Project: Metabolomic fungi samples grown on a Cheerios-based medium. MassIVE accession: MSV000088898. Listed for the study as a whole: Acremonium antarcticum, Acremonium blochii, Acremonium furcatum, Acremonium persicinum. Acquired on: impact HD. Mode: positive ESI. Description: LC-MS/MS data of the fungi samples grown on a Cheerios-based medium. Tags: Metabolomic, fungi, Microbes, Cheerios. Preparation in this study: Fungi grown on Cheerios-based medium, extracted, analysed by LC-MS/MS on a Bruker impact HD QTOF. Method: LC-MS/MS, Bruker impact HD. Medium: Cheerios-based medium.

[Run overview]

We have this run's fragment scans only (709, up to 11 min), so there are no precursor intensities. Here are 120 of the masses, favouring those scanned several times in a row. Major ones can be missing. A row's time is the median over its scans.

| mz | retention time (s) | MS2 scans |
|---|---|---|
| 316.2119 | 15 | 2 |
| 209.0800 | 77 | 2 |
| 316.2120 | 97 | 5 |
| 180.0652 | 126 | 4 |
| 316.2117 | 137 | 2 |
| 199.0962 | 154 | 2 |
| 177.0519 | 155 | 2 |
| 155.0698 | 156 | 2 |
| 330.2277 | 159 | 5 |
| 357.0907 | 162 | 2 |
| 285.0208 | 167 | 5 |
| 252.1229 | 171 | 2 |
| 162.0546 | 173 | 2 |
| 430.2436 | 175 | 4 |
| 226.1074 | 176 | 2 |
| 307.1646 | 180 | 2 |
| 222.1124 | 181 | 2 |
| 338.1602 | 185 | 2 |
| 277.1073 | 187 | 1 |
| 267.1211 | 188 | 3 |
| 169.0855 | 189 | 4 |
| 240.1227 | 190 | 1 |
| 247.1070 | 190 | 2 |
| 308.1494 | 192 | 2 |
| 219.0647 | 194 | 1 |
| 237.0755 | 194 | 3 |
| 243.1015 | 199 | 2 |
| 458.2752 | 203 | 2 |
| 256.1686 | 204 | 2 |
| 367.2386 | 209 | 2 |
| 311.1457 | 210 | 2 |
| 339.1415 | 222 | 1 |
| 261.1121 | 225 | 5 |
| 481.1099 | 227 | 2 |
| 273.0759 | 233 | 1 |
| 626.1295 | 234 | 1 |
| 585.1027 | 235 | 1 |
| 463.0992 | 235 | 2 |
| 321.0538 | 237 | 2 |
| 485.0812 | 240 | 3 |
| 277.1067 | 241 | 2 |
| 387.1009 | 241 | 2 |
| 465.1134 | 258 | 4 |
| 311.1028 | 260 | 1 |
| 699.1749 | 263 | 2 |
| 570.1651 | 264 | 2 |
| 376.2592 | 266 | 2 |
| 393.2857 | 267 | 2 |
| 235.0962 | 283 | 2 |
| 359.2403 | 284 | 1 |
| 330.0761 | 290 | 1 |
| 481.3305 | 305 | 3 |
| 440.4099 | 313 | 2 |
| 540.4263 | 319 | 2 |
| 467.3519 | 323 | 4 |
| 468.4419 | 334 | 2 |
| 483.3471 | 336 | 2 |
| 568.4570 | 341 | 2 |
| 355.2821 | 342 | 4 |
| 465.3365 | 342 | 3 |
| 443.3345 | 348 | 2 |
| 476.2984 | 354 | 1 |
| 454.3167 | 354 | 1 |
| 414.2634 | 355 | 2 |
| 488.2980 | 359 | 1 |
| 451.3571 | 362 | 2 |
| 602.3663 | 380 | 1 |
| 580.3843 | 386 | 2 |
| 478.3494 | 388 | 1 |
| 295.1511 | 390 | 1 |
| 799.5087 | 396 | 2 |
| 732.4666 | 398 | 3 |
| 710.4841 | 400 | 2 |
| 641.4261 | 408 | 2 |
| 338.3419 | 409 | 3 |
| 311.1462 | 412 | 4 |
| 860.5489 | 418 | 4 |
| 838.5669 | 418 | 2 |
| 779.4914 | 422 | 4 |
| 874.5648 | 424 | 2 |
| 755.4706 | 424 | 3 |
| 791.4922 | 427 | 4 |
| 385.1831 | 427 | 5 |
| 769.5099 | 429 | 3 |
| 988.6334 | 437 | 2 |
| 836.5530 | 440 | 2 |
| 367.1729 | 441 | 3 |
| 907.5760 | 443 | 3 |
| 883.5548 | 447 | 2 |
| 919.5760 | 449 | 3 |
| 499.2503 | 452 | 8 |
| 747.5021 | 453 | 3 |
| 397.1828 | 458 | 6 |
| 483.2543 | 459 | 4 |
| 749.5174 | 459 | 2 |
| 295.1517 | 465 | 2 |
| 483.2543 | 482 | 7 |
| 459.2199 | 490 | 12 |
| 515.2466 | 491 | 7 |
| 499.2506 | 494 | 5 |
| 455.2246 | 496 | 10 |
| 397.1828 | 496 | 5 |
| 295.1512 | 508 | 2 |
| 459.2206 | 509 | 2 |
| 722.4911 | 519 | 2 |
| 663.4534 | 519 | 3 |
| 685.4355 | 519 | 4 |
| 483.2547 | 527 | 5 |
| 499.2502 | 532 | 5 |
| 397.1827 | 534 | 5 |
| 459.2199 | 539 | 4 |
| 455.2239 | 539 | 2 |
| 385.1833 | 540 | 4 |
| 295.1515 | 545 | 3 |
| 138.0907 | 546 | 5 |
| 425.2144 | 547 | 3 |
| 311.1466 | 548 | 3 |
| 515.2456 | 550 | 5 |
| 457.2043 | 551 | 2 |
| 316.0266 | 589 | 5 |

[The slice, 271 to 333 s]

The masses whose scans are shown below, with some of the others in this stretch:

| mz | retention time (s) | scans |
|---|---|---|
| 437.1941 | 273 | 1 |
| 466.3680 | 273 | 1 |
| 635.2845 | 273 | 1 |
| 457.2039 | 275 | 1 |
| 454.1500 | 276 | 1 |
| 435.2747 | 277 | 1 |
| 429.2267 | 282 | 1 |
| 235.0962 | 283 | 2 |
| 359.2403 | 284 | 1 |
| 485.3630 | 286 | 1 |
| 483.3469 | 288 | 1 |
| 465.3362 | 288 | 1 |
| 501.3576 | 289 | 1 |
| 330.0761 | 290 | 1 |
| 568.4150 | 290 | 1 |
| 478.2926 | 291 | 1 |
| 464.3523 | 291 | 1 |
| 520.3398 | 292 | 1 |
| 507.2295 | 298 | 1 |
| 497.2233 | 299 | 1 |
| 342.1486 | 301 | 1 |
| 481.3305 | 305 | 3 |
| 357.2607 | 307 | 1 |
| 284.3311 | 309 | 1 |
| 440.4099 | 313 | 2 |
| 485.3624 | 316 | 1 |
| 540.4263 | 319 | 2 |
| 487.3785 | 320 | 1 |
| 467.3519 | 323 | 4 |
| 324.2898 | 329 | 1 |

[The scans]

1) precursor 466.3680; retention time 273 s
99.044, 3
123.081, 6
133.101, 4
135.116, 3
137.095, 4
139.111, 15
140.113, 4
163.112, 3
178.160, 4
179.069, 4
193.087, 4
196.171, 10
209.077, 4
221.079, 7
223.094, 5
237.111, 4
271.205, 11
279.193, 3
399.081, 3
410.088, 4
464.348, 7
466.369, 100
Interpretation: Small ions: 139.111 C9H15O+, 135.116 C10H15+, 133.101 C10H13+, 99.044 C5H7O2+.

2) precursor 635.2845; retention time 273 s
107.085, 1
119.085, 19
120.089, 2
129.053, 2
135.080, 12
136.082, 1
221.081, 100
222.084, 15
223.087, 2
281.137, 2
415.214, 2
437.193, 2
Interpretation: Small ions: 135.080 C9H11O+, 119.085 C9H11+.

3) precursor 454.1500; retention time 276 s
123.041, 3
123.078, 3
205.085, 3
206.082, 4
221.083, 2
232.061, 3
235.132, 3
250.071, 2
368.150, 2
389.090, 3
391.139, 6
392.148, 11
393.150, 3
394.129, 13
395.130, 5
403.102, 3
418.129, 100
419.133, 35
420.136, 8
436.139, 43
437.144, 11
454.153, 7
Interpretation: Mass differences fit H2O to 436.139, 2 H2O to 418.129, C2H4O2 to 394.129. Formula candidates: C21H24F3N3O3P+, score 0.16.

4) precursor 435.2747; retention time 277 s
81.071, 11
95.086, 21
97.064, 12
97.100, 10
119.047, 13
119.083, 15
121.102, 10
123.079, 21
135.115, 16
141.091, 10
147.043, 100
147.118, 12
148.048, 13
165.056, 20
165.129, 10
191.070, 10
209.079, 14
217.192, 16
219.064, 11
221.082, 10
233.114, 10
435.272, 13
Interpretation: Best ion formula, uncertain: C25H39O6+. Confidence 0.55.
Assigned peaks:
- m/z 435.272 C25H39O6+ precursor
- m/z 219.064 C12H11O4+
- m/z 209.079 C11H13O4+
- m/z 191.070 C11H11O3+
- m/z 147.043 C9H7O2+
- m/z 141.091 C8H13O2+
- m/z 97.064 C6H9O+
- m/z 95.086 C7H11+

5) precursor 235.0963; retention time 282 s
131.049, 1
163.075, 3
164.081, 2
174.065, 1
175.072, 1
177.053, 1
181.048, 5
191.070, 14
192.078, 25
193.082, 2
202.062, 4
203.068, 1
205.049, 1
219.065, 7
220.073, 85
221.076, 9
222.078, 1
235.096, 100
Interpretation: C13H15O4+; most likely C13H14O4 as [M+H]+. No structure assigned. Confidence 0.97.
Assigned peaks:
- m/z 235.096 C13H15O4+ precursor
- m/z 220.073 C12H12O4+•
- m/z 219.065 C12H11O4+ loss of CH4
- m/z 192.078 C11H12O3+•
- m/z 191.070 C11H11O3+ loss of C2H4O
- m/z 181.048 C9H9O4+ loss of C4H6

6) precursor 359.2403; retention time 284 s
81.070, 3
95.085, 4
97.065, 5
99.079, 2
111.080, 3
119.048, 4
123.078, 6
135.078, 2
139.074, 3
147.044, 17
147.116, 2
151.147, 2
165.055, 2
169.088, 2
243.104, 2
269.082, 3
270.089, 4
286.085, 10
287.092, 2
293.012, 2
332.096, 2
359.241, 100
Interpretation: Small ions: 151.147 C11H19+, 147.116 C11H15+, 111.080 C7H11O+, 97.065 C6H9O+, 95.085 C7H11+.

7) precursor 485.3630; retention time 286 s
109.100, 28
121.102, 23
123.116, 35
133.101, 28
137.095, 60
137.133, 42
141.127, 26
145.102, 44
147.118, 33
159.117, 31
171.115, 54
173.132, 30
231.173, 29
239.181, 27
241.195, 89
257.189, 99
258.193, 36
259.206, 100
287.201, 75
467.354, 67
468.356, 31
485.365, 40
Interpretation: Best ion formula, uncertain: C31H49O4+. Confidence 0.88.
Assigned peaks:
- m/z 485.365 C31H49O4+ precursor
- m/z 259.206 C18H27O+
- m/z 257.189 C18H25O+
- m/z 241.195 C18H25+
- m/z 231.173 C16H23O+
- m/z 173.132 C13H17+
- m/z 159.117 C12H15+
- m/z 141.127 C9H17O+
- m/z 137.095 C9H13O+
- m/z 133.101 C10H13+
- m/z 123.116 C9H15+
- m/z 109.100 C8H13+

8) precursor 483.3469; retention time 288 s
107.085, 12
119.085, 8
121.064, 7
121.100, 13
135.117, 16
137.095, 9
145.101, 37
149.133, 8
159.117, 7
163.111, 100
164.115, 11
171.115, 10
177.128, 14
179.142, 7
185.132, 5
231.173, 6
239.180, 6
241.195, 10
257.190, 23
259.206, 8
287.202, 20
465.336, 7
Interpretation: Composition C31H47O4+; not identified further. Confidence 1.00.
Assigned peaks:
- m/z 465.336 C31H45O3+ loss of H2O
- m/z 257.190 C18H25O+
- m/z 241.195 C18H25+
- m/z 231.173 C16H23O+
- m/z 185.132 C14H17+
- m/z 179.142 C12H19O+
- m/z 177.128 C12H17O+
- m/z 171.115 C13H15+
- m/z 163.111 C11H15O+
- m/z 159.117 C12H15+
- m/z 149.133 C11H17+
- m/z 145.101 C11H13+
- m/z 137.095 C9H13O+
- m/z 135.117 C10H15+
- m/z 121.100 C9H13+
- m/z 121.064 C8H9O+
- m/z 119.085 C9H11+
- m/z 107.085 C8H11+

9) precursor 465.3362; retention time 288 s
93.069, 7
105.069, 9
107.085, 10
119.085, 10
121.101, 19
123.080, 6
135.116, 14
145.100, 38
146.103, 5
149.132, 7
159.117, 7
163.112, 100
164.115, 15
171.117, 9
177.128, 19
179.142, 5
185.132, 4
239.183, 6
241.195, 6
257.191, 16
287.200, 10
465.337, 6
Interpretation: Best ion formula, uncertain: C31H45O3+. Confidence 0.82.
Assigned peaks:
- m/z 465.337 C31H45O3+ precursor
- m/z 287.200 C19H27O2+
- m/z 241.195 C18H25+
- m/z 185.132 C14H17+
- m/z 179.142 C12H19O+
- m/z 171.117 C13H15+
- m/z 163.112 C11H15O+
- m/z 149.132 C11H17+
- m/z 145.100 C11H13+
- m/z 135.116 C10H15+
- m/z 121.101 C9H13+
- m/z 119.085 C9H11+
- m/z 107.085 C8H11+
- m/z 105.069 C8H9+
- m/z 93.069 C7H9+

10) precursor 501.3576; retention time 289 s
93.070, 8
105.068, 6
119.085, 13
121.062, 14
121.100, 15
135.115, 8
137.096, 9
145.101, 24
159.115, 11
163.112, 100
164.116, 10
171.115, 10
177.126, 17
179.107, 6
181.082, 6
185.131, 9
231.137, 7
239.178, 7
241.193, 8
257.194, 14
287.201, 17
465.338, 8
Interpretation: Best ion formula, uncertain: C31H49O5+. Confidence 0.86.
Structure candidates for C31H48O5 [M+H]+, most likely first:
- 0.19 Tisocalcitate, C=C1C(=CC=C2CCCC3(C)C2CCC3C(C)C=CC(O)C(C)(C)C(=O)OC(C)C)CC(O)CC1O
- 0.81 none of these
Assigned peaks:
- m/z 287.201 C19H27O2+
- m/z 241.193 C18H25+
- m/z 239.178 C18H23+
- m/z 231.137 C15H19O2+
- m/z 185.131 C14H17+
- m/z 179.107 C11H15O2+
- m/z 177.126 C12H17O+
- m/z 163.112 C11H15O+
- m/z 145.101 C11H13+
- m/z 137.096 C9H13O+
- m/z 121.100 C9H13+
- m/z 119.085 C9H11+
- m/z 93.070 C7H9+

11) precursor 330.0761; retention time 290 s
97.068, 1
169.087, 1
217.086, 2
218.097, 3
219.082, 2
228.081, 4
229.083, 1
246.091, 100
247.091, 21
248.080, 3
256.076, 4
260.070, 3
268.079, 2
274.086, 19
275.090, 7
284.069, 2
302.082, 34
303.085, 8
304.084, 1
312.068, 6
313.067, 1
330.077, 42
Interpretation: Best ion formula, uncertain: C20H12NO4+. Confidence 0.87.
Assigned peaks:
- m/z 330.077 C20H12NO4+ precursor
- m/z 274.086 C18H12NO2+ loss of C2O2
- m/z 246.091 C17H12NO+ loss of C3O3

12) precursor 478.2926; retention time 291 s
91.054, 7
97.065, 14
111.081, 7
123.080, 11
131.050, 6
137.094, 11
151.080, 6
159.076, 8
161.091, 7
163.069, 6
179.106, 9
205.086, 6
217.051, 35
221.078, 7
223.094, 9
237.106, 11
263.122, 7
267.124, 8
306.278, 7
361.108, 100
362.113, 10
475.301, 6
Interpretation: Composition C23H45NO7P+; not identified further. A better scan would help confirm this. Some main peaks are unassigned, so the spectrum may be mixed.

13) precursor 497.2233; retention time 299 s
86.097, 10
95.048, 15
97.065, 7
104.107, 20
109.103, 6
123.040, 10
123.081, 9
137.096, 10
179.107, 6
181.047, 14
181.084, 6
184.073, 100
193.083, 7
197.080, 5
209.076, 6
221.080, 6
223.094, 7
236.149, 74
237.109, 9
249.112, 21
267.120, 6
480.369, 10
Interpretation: Small ions: 137.096 C9H13O+, 104.107 C5H14NO+, 86.097 C5H12N+.

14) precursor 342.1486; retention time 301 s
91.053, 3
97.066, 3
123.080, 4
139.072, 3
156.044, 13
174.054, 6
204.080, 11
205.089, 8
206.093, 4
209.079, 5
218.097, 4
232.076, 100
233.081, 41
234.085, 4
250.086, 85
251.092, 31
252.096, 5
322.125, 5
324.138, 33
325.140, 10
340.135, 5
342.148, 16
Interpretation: C23H20NO2+; most likely C23H19NO2 as [M+H]+. No structure assigned. Confidence 0.85.
Assigned peaks:
- m/z 342.148 C23H20NO2+ precursor
- m/z 324.138 C23H18NO+ loss of H2O
- m/z 251.092 C16H13NO2+•
- m/z 250.086 C16H12NO2+ loss of C7H8
- m/z 232.076 C16H10NO+
- m/z 204.080 C15H10N+
- m/z 174.054 C10H8NO2+
- m/z 156.044 C10H6NO+

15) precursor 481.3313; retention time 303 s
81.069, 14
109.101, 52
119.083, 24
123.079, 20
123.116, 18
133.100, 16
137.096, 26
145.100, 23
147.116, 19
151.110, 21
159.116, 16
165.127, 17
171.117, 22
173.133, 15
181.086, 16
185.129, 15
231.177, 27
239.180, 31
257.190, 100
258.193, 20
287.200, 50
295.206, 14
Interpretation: Small ions: 173.133 C13H17+, 171.117 C13H15+, 165.127 C11H17O+, 159.116 C12H15+, 147.116 C11H15+, 137.096 C9H13O+, 133.100 C10H13+, 109.101 C8H13+, 81.069 C6H9+.

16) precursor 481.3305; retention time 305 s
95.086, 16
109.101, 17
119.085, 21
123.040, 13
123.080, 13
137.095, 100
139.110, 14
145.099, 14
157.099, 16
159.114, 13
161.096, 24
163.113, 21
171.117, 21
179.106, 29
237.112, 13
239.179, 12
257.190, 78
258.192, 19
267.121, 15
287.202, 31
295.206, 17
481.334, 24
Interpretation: Small ions: 119.085 C9H11+, 109.101 C8H13+, 95.086 C7H11+.

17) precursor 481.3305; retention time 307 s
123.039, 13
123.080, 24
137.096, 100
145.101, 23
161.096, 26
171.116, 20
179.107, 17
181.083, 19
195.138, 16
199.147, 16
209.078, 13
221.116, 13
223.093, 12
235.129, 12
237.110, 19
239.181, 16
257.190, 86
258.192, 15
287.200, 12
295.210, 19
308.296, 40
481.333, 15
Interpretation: Small ions: 171.116 C13H15+, 145.101 C11H13+, 137.096 C9H13O+.

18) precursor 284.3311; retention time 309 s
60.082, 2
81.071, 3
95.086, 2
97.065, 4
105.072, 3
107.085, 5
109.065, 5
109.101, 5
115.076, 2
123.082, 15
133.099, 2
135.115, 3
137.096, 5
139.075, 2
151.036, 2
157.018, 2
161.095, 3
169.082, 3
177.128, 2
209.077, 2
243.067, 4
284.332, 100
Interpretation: Unassigned.

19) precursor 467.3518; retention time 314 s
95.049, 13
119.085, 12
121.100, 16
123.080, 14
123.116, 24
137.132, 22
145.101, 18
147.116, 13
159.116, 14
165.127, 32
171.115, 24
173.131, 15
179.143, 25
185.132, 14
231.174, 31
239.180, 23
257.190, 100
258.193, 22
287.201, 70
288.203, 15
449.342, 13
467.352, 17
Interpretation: Best ion formula, uncertain: C31H47O3+. Confidence 0.76.
Assigned peaks:
- m/z 467.352 C31H47O3+ precursor
- m/z 449.342 C31H45O2+ loss of H2O
- m/z 287.201 C19H27O2+
- m/z 257.190 C18H25O+
- m/z 239.180 C18H23+
- m/z 231.174 C16H23O+
- m/z 185.132 C14H17+
- m/z 179.143 C12H19O+
- m/z 173.131 C13H17+
- m/z 171.115 C13H15+
- m/z 165.127 C11H17O+
- m/z 159.116 C12H15+
- m/z 147.116 C11H15+
- m/z 145.101 C11H13+
- m/z 137.132 C10H17+
- m/z 123.116 C9H15+
- m/z 121.100 C9H13+
- m/z 119.085 C9H11+
- m/z 95.049 C6H7O+

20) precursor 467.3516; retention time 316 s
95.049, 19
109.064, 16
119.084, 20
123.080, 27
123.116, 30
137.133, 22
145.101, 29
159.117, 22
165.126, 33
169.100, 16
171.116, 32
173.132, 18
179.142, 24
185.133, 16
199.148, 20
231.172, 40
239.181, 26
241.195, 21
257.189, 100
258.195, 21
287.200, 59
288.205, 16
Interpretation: Best ion formula, uncertain: C31H47O3+. Confidence 0.76.
Assigned peaks:
- m/z 287.200 C19H27O2+
- m/z 257.189 C18H25O+
- m/z 241.195 C18H25+
- m/z 199.148 C15H19+
- m/z 185.133 C14H17+
- m/z 179.142 C12H19O+
- m/z 173.132 C13H17+
- m/z 171.116 C13H15+
- m/z 169.100 C13H13+
- m/z 165.126 C11H17O+
- m/z 159.117 C12H15+
- m/z 145.101 C11H13+
- m/z 137.133 C10H17+
- m/z 123.116 C9H15+
- m/z 119.084 C9H11+
- m/z 109.064 C7H9O+
- m/z 95.049 C6H7O+

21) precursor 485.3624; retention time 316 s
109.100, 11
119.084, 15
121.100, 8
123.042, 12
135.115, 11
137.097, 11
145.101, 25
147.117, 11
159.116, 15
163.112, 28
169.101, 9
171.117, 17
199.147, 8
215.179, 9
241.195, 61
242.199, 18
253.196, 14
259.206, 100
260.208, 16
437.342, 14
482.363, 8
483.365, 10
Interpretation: Composition C31H49O4+; not identified further.

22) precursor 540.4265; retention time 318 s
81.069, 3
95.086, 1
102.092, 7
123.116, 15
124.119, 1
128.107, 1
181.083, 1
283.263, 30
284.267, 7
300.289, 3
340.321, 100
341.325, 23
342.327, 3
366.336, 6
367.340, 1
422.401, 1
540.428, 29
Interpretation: C31H58NO6+; most likely C31H57NO6 as [M+H]+. No structure assigned. Confidence 0.81. Class: Fatty Acyls.
Structure candidates for C31H57NO6 [M+H]+, most likely first:
- 0.23 CCCCCCCCCCCCCCCC(=O)OCCN1C(C)(C)CC(OC(=O)CCC(=O)O)CC1(C)C (in silico)
- 0.77 none of these
Assigned peaks:
- m/z 540.428 C31H58NO6+ precursor
- m/z 366.336 C23H44NO2+
- m/z 340.321 C21H42NO2+
- m/z 283.263 C18H35O2+
- m/z 123.116 C9H15+
- m/z 102.092 C5H12NO+

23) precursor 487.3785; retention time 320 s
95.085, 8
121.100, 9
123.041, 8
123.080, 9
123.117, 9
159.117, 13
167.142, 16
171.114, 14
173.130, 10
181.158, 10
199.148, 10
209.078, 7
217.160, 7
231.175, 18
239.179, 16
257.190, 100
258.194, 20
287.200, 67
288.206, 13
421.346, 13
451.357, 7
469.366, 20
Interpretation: Composition C31H51O4+; not identified further. Confidence 0.91.
Assigned peaks:
- m/z 469.366 C31H49O3+ loss of H2O
- m/z 451.357 C31H47O2+ loss of 2 H2O
- m/z 421.346 C30H45O+
- m/z 287.200 C19H27O2+
- m/z 257.190 C18H25O+
- m/z 239.179 C18H23+
- m/z 199.148 C15H19+
- m/z 181.158 C12H21O+
- m/z 167.142 C11H19O+
- m/z 159.117 C12H15+
- m/z 123.117 C9H15+
- m/z 121.100 C9H13+
- m/z 95.085 C7H11+

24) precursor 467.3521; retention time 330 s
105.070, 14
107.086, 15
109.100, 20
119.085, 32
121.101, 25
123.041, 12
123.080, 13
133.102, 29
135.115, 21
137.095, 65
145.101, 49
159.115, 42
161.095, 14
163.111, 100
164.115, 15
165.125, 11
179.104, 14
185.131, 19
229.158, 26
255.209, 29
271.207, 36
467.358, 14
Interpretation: Small ions: 145.101 C11H13+, 121.101 C9H13+, 119.085 C9H11+, 109.100 C8H13+, 107.086 C8H11+.

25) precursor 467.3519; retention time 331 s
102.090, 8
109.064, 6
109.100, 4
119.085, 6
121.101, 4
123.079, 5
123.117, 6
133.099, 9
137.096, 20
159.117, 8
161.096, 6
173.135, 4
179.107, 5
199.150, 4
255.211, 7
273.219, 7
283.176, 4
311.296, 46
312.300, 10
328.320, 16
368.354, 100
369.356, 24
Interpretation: Best ion formula, uncertain: C31H47O3+. Some main peaks are unassigned, so the spectrum may be mixed.

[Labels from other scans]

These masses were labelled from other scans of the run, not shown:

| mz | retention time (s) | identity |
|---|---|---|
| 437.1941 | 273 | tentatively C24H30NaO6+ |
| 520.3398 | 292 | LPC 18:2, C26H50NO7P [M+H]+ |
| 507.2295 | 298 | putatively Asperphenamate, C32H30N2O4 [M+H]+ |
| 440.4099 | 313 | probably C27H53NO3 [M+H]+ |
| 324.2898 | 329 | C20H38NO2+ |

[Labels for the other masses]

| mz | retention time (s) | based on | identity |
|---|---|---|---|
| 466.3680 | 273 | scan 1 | no label |
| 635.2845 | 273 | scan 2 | no label |
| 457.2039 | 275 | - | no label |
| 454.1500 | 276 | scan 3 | no label |
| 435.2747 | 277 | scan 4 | tentatively C25H39O6+ |
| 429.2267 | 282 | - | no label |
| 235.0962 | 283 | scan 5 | probably C13H14O4 [M+H]+ |
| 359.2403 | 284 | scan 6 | no label |
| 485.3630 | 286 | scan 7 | tentatively C31H49O4+ |
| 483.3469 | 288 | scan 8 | C31H47O4+ |
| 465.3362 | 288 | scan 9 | tentatively C31H45O3+ |
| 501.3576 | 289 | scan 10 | tentatively C31H49O5+ |
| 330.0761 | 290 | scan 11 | tentatively C20H12NO4+ |
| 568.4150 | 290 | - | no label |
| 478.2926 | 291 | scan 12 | probably C23H45NO7P+ (the spectrum may be mixed) |
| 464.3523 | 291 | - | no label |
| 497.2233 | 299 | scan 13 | no label |
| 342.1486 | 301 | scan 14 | probably C23H19NO2 [M+H]+ |
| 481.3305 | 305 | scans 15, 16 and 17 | no label |
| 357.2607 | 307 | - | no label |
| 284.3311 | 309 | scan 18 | no label |
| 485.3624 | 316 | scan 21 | probably C31H49O4+ |
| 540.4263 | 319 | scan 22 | probably C31H57NO6 [M+H]+ |
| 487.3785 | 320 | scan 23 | C31H51O4+ |
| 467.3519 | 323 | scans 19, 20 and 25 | tentatively C31H47O3+ |